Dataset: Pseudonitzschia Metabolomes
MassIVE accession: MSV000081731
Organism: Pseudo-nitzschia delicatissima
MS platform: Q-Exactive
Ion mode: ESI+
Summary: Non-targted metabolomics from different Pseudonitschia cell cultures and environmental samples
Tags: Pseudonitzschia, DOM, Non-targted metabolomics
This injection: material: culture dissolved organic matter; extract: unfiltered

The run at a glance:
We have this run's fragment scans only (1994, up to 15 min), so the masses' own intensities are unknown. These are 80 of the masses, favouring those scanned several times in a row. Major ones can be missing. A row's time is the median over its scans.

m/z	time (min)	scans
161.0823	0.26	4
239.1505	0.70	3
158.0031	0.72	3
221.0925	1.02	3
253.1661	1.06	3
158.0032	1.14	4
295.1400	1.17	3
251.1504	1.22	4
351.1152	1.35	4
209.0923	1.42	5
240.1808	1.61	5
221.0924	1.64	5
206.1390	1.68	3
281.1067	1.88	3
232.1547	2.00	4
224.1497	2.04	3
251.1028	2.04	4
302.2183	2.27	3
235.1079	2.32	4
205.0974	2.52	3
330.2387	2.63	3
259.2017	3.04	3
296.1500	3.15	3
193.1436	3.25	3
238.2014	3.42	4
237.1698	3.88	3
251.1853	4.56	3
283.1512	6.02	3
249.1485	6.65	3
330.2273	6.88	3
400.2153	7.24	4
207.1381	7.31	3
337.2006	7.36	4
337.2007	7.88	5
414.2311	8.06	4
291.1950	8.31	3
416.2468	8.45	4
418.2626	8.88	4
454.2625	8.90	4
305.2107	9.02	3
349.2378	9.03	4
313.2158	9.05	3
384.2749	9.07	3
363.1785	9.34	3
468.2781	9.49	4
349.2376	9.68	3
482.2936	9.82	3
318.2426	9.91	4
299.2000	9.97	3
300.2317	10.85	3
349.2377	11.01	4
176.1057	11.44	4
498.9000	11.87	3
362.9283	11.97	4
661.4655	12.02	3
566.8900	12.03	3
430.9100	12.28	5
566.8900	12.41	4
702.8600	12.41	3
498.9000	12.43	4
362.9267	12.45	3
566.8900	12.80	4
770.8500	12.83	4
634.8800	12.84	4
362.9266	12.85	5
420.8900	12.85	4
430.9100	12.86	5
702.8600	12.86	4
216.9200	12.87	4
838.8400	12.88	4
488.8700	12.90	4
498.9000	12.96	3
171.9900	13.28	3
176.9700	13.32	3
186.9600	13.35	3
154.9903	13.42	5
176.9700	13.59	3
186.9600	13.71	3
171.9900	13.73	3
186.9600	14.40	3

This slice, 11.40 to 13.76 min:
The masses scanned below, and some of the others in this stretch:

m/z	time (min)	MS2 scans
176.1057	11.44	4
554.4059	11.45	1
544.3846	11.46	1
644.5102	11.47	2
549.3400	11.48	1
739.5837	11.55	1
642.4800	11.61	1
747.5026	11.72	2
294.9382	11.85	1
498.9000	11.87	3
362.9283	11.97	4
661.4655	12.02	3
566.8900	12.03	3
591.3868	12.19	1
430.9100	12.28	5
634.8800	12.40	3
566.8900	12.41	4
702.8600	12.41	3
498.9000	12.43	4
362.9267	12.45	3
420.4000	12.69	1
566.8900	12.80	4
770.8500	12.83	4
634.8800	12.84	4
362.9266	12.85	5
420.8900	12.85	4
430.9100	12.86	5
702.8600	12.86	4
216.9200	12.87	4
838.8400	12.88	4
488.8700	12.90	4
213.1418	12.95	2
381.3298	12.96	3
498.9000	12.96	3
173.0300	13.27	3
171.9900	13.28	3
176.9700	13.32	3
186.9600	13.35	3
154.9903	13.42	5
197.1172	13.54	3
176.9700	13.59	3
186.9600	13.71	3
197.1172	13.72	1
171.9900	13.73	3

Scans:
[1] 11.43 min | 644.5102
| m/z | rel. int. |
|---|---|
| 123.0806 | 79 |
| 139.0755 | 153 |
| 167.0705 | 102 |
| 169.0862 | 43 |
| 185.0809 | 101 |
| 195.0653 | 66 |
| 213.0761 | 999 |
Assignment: Ion C36H70NO8+, likely [M+NH4]+ of C36H66O8; structure open.
Annotated peaks: 213.0761: C10H13O5+ | 195.0653: C10H11O4+ | 185.0809: C9H13O4+ | 169.0862: C9H13O3+ | 167.0705: C9H11O3+ | 139.0755: C8H11O2+ | 123.0806: C8H11O+

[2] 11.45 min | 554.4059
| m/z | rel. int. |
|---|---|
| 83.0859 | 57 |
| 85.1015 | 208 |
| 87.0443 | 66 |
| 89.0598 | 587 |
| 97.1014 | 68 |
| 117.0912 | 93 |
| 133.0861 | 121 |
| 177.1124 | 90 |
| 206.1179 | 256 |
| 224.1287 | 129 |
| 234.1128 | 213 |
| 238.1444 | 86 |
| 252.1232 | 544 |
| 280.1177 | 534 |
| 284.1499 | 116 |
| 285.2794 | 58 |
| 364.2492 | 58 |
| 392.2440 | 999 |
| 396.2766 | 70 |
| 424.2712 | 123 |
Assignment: Tentative composition C31H56NO7+. Another ion of the same compound would help confirm this.
Annotated peaks: 424.2712: C23H38NO6+ | 396.2766: C22H38NO5+ | 364.2492: C21H34NO4+ | 285.2794: C18H37O2+ | 284.1499: C14H22NO5+ | 280.1177: C14H18NO5+ | 252.1232: C13H18NO4+ | 238.1444: C13H20NO3+ | 234.1128: C13H16NO3+ | 224.1287: C12H18NO3+ | 206.1179: C12H16NO2+ | 117.0912: C6H13O2+ | 97.1014: C7H13+ | 87.0443: C4H7O2+ | 85.1015: C6H13+ | 83.0859: C6H11+

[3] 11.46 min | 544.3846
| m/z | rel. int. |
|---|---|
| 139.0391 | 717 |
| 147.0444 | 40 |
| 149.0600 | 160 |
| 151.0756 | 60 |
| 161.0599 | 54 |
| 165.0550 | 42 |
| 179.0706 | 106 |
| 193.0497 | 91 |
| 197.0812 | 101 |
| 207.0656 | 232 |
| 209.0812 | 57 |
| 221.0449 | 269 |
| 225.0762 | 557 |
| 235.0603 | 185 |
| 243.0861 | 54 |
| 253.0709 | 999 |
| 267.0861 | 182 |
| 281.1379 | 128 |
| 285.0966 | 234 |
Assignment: Ion C29H54NO8+, likely [M+NH4]+ of C29H50O8; structure open. Likely class: Carboxylic acids and derivatives.
Annotated peaks: 285.0966: C13H17O7+ | 281.1379: C15H21O5+ | 267.0861: C13H15O6+ | 253.0709: C12H13O6+ | 243.0861: C11H15O6+ | 235.0603: C12H11O5+ | 225.0762: C11H13O5+ | 221.0449: C11H9O5+ | 209.0812: C11H13O4+ | 207.0656: C11H11O4+ | 197.0812: C10H13O4+ | 193.0497: C10H9O4+ | 179.0706: C10H11O3+ | 165.0550: C9H9O3+ | 161.0599: C10H9O2+ | 151.0756: C9H11O2+ | 149.0600: C9H9O2+ | 147.0444: C9H7O2+ | 139.0391: C7H7O3+

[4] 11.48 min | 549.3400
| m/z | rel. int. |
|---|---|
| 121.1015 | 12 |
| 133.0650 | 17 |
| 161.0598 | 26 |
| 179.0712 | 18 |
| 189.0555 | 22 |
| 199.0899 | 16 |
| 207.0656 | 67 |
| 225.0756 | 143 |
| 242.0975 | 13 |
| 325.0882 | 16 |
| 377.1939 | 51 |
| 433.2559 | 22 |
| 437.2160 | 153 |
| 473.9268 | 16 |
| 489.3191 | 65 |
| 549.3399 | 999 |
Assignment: Appears at about the same time as scan 3, and together they fit one molecule, C29H50O8, as [M+NH4]+ there and [M+Na]+ here. So this ion is probably C29H50NaO8+.
Annotated peaks: 549.3399: precursor | 489.3191: C27H46NaO6+ loss of C2H4O2 | 437.2160: C21H34NaO8+ | 433.2559: C23H38NaO6+ | 377.1939: C19H30NaO6+ | 225.0756: C11H13O5+ | 207.0656: C11H11O4+ | 189.0555: C11H9O3+ | 179.0712: C10H11O3+ | 161.0598: C10H9O2+ | 133.0650: C9H9O+ | 121.1015: C9H13+

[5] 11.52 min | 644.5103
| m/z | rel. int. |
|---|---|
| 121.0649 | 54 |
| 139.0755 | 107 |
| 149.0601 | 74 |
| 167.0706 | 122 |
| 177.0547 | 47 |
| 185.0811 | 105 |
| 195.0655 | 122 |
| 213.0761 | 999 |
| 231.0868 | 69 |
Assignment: Ion C36H70NO8+, likely [M+NH4]+ of C36H66O8; structure open.
Annotated peaks: 231.0868: C10H15O6+ | 213.0761: C10H13O5+ | 195.0655: C10H11O4+ | 185.0811: C9H13O4+ | 177.0547: C10H9O3+ | 167.0706: C9H11O3+ | 149.0601: C9H9O2+ | 139.0755: C8H11O2+ | 121.0649: C8H9O+

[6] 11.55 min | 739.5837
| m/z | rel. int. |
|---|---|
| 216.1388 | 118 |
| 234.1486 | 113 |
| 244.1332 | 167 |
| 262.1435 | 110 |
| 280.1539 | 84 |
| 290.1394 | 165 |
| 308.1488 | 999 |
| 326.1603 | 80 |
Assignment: Candidate ion formulas, none certain: C42H79N2O8+, score 0.71. Assuming C42H79N2O8+: assigned product ions: 326.1603 C16H24NO6+, 308.1488 C16H22NO5+, 290.1394 C16H20NO4+, 280.1539 C15H22NO4+, 262.1435 C15H20NO3+, 244.1332 C15H18NO2+, 234.1486 C14H20NO2+, 216.1388 C14H18NO+.

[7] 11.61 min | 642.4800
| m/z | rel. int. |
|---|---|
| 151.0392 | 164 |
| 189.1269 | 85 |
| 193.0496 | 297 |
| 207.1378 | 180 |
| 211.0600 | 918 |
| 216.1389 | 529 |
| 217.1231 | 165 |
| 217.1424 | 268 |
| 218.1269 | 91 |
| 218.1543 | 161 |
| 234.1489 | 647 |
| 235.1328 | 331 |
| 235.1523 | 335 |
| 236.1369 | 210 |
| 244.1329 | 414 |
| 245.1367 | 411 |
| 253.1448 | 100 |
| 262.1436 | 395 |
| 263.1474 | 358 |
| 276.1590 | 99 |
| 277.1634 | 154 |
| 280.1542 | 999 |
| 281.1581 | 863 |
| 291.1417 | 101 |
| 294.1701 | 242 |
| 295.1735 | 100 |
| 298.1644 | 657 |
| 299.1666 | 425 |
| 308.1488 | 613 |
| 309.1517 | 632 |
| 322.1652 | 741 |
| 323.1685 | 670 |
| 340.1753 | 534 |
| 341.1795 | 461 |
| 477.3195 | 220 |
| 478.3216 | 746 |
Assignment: Unknown.

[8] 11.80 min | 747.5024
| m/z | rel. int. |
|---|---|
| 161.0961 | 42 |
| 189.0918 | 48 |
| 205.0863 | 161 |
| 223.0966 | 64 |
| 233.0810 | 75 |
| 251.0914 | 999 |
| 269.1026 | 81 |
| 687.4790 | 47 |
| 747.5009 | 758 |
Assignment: Tentative composition C40H70N2NaO9+. What was isolated is the M+2 isotope of that ion.

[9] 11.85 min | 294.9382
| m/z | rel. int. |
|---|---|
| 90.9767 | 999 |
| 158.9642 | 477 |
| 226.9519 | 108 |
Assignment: Likely salt cluster ion.

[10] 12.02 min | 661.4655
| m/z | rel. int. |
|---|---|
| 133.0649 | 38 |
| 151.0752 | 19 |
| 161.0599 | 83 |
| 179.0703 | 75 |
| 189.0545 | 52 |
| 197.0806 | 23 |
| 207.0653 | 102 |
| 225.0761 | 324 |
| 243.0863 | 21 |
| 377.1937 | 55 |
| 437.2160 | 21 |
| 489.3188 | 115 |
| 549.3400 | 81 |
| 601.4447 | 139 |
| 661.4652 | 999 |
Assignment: Candidate ion formulas, none certain: C37H66NaO8+, score 0.63. If right, neutral C37H66O8, [M+Na]+. Assuming C37H66NaO8+: fragment formulas: 549.3400 C29H50NaO8+, 489.3188 C27H46NaO6+, 437.2160 C21H34NaO8+, 377.1937 C19H30NaO6+, 243.0863 C11H15O6+, 225.0761 C11H13O5+, 207.0653 C11H11O4+, 197.0806 C10H13O4+, 189.0545 C11H9O3+, 179.0703 C10H11O3+, 161.0599 C10H9O2+, 151.0752 C9H11O2+, 133.0649 C9H9O+. Mass differences fit C2H4O2 to 601.4447.

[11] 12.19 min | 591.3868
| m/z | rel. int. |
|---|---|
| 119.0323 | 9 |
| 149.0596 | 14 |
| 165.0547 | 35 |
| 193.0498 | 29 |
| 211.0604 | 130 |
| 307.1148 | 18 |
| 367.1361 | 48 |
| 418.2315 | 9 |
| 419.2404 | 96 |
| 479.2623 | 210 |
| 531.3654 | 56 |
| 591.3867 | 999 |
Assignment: Ion C32H56NaO8+, likely [M+Na]+ of C32H56O8; structure open. Likely class: Carboxylic acids and derivatives.
Annotated peaks: 591.3867: precursor | 531.3654: C30H52NaO6+ loss of C2H4O2 | 479.2623: C24H40NaO8+ | 419.2404: C22H36NaO6+ | 367.1361: C16H24NaO8+ | 307.1148: C14H20NaO6+ | 211.0604: C10H11O5+ | 193.0498: C10H9O4+ | 165.0547: C9H9O3+ | 149.0596: C9H9O2+

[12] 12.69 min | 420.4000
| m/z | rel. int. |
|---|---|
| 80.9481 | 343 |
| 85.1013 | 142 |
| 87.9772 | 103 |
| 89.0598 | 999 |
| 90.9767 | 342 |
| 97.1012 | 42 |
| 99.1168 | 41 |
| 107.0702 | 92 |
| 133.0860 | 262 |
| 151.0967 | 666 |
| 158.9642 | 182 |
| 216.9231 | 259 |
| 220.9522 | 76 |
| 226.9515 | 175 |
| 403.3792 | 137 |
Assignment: Low-mass fragments fit 151.0967 C6H15O4+, 133.0860 C6H13O3+, 107.0702 C4H11O3+, 89.0598 C4H9O2+, 85.1013 C6H13+.

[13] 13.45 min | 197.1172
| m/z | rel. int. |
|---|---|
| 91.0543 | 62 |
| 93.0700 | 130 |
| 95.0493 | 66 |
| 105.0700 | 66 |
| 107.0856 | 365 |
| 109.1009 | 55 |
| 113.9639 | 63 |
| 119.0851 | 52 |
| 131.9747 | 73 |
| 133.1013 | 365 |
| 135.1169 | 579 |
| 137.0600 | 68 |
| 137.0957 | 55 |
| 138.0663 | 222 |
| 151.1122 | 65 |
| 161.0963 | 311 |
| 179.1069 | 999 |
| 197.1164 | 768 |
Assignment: Loliolide, C11H16O3, [M+H]+, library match (level 2). SMILES CC1(C)CC(O)CC2(C)OC(=O)C=C12. Belongs to Organoheterocyclic compounds / Benzofurans.
Annotated peaks: 197.1164: precursor | 179.1069: C11H15O2+ loss of H2O | 161.0963: C11H13O+ loss of 2 H2O | 151.1122: C10H15O+ loss of CH2O2 | 137.0957: C9H13O+ loss of C2H4O2 | 137.0600: C8H9O2+ loss of C3H8O | 135.1169: C10H15+ loss of CH2O3 | 133.1013: C10H13+ loss of CH2O2 + H2O | 119.0851: C9H11+ loss of C2H6O3 | 109.1009: C8H13+ loss of C3H4O3 | 107.0856: C8H11+ loss of C3H6O3 | 105.0700: C8H9+ loss of C3H8O3 | 95.0493: C6H7O+ | 93.0700: C7H9+ | 91.0543: C7H7+

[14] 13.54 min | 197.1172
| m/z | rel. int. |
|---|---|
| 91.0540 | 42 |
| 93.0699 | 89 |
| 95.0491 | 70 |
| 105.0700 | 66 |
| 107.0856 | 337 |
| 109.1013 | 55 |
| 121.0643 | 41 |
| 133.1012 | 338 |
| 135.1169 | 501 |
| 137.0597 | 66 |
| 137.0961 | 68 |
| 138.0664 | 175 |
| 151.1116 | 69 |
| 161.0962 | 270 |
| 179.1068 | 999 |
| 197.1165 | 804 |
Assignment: Level 2: Loliolide | C11H16O3 | [M+H]+ | CC1(C)CC(O)CC2(C)OC(=O)C=C12. (Benzofurans).
Annotated peaks: 197.1165: precursor | 179.1068: C11H15O2+ loss of H2O | 161.0962: C11H13O+ loss of 2 H2O | 151.1116: C10H15O+ loss of CH2O2 | 137.0961: C9H13O+ loss of C2H4O2 | 137.0597: C8H9O2+ loss of C3H8O | 135.1169: C10H15+ loss of CH2O3 | 133.1012: C10H13+ loss of CH2O2 + H2O | 121.0643: C8H9O+ loss of C3H8O2 | 109.1013: C8H13+ loss of C3H4O3 | 107.0856: C8H11+ loss of C3H6O3 | 105.0700: C8H9+ loss of C3H8O3 | 95.0491: C6H7O+ | 93.0699: C7H9+ | 91.0540: C7H7+

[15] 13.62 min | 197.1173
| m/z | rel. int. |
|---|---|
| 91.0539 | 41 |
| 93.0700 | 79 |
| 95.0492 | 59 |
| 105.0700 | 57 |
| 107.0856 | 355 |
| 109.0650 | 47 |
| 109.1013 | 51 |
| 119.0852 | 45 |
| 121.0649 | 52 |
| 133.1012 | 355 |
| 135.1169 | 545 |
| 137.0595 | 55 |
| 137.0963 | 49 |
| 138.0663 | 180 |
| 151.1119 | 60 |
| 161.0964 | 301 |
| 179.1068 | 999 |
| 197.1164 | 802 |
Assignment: Putatively Loliolide (C11H16O3, [M+H]+): CC1(C)CC(O)CC2(C)OC(=O)C=C12. (Organoheterocyclic compounds / Benzofurans).
Annotated peaks: 197.1164: precursor | 179.1068: C11H15O2+ loss of H2O | 161.0964: C11H13O+ loss of 2 H2O | 151.1119: C10H15O+ loss of CH2O2 | 137.0963: C9H13O+ loss of C2H4O2 | 137.0595: C8H9O2+ loss of C3H8O | 135.1169: C10H15+ loss of CH2O3 | 133.1012: C10H13+ loss of CH2O2 + H2O | 121.0649: C8H9O+ loss of C3H8O2 | 119.0852: C9H11+ loss of C2H6O3 | 109.1013: C8H13+ loss of C3H4O3 | 109.0650: C7H9O+ loss of C4H8O2 | 107.0856: C8H11+ loss of C3H6O3 | 105.0700: C8H9+ loss of C3H8O3 | 95.0492: C6H7O+ | 93.0700: C7H9+ | 91.0539: C7H7+

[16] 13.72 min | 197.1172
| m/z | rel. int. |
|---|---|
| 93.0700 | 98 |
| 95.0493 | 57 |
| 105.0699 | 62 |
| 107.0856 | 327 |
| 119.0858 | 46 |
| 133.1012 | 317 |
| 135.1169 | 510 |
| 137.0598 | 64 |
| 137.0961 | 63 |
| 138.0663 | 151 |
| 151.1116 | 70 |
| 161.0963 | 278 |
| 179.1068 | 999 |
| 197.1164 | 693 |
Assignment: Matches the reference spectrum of Loliolide. Formula C11H16O3, ion [M+H]+, structure CC1(C)CC(O)CC2(C)OC(=O)C=C12. Compound class: Benzofurans.
Annotated peaks: 197.1164: precursor | 179.1068: C11H15O2+ loss of H2O | 161.0963: C11H13O+ loss of 2 H2O | 151.1116: C10H15O+ loss of CH2O2 | 137.0961: C9H13O+ loss of C2H4O2 | 137.0598: C8H9O2+ loss of C3H8O | 135.1169: C10H15+ loss of CH2O3 | 133.1012: C10H13+ loss of CH2O2 + H2O | 119.0858: C9H11+ loss of C2H6O3 | 107.0856: C8H11+ loss of C3H6O3 | 105.0699: C8H9+ loss of C3H8O3 | 95.0493: C6H7O+ | 93.0700: C7H9+

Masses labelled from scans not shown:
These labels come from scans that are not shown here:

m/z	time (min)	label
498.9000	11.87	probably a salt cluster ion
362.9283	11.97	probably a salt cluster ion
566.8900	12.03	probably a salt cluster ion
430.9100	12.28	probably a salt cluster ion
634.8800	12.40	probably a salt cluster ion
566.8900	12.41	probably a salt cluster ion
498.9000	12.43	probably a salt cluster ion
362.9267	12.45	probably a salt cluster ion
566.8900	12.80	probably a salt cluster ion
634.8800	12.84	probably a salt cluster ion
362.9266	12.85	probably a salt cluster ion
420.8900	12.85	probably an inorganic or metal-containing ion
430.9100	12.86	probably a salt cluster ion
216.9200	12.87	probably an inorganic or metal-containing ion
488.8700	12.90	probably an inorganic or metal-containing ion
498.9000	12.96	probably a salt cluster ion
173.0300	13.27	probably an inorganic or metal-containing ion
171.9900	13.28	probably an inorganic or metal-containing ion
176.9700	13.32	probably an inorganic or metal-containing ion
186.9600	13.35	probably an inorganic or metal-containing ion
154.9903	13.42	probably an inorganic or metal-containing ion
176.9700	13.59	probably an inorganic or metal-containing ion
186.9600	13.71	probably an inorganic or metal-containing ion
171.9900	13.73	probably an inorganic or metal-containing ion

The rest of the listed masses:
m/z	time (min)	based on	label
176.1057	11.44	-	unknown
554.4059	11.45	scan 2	tentatively C31H56NO7+
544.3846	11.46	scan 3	probably C29H50O8 [M+NH4]+
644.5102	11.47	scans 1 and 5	probably C36H66O8 [M+NH4]+
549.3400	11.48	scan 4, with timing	probably [M+Na]+ of the molecule that gives 544.3846 (C29H50O8)
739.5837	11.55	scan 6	unknown
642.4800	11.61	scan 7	unknown
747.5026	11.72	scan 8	perhaps an isotope peak of C40H70N2NaO9+
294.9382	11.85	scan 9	probably a salt cluster ion
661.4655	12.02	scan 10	unknown
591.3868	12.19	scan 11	probably C32H56O8 [M+Na]+
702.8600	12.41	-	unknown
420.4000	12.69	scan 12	unknown
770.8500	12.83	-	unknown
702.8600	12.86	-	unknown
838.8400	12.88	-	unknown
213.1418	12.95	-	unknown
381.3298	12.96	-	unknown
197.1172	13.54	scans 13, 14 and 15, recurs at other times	putatively Loliolide, C11H16O3 [M+H]+ (perhaps background, or a peak's tail)
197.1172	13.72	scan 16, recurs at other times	putatively Loliolide, C11H16O3 [M+H]+ (perhaps background, or a peak's tail)

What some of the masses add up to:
- At 11.46 min, 2 masses probably come from one molecule, C29H50O8: 544.3846 [M+NH4]+ and 549.3400 [M+Na]+.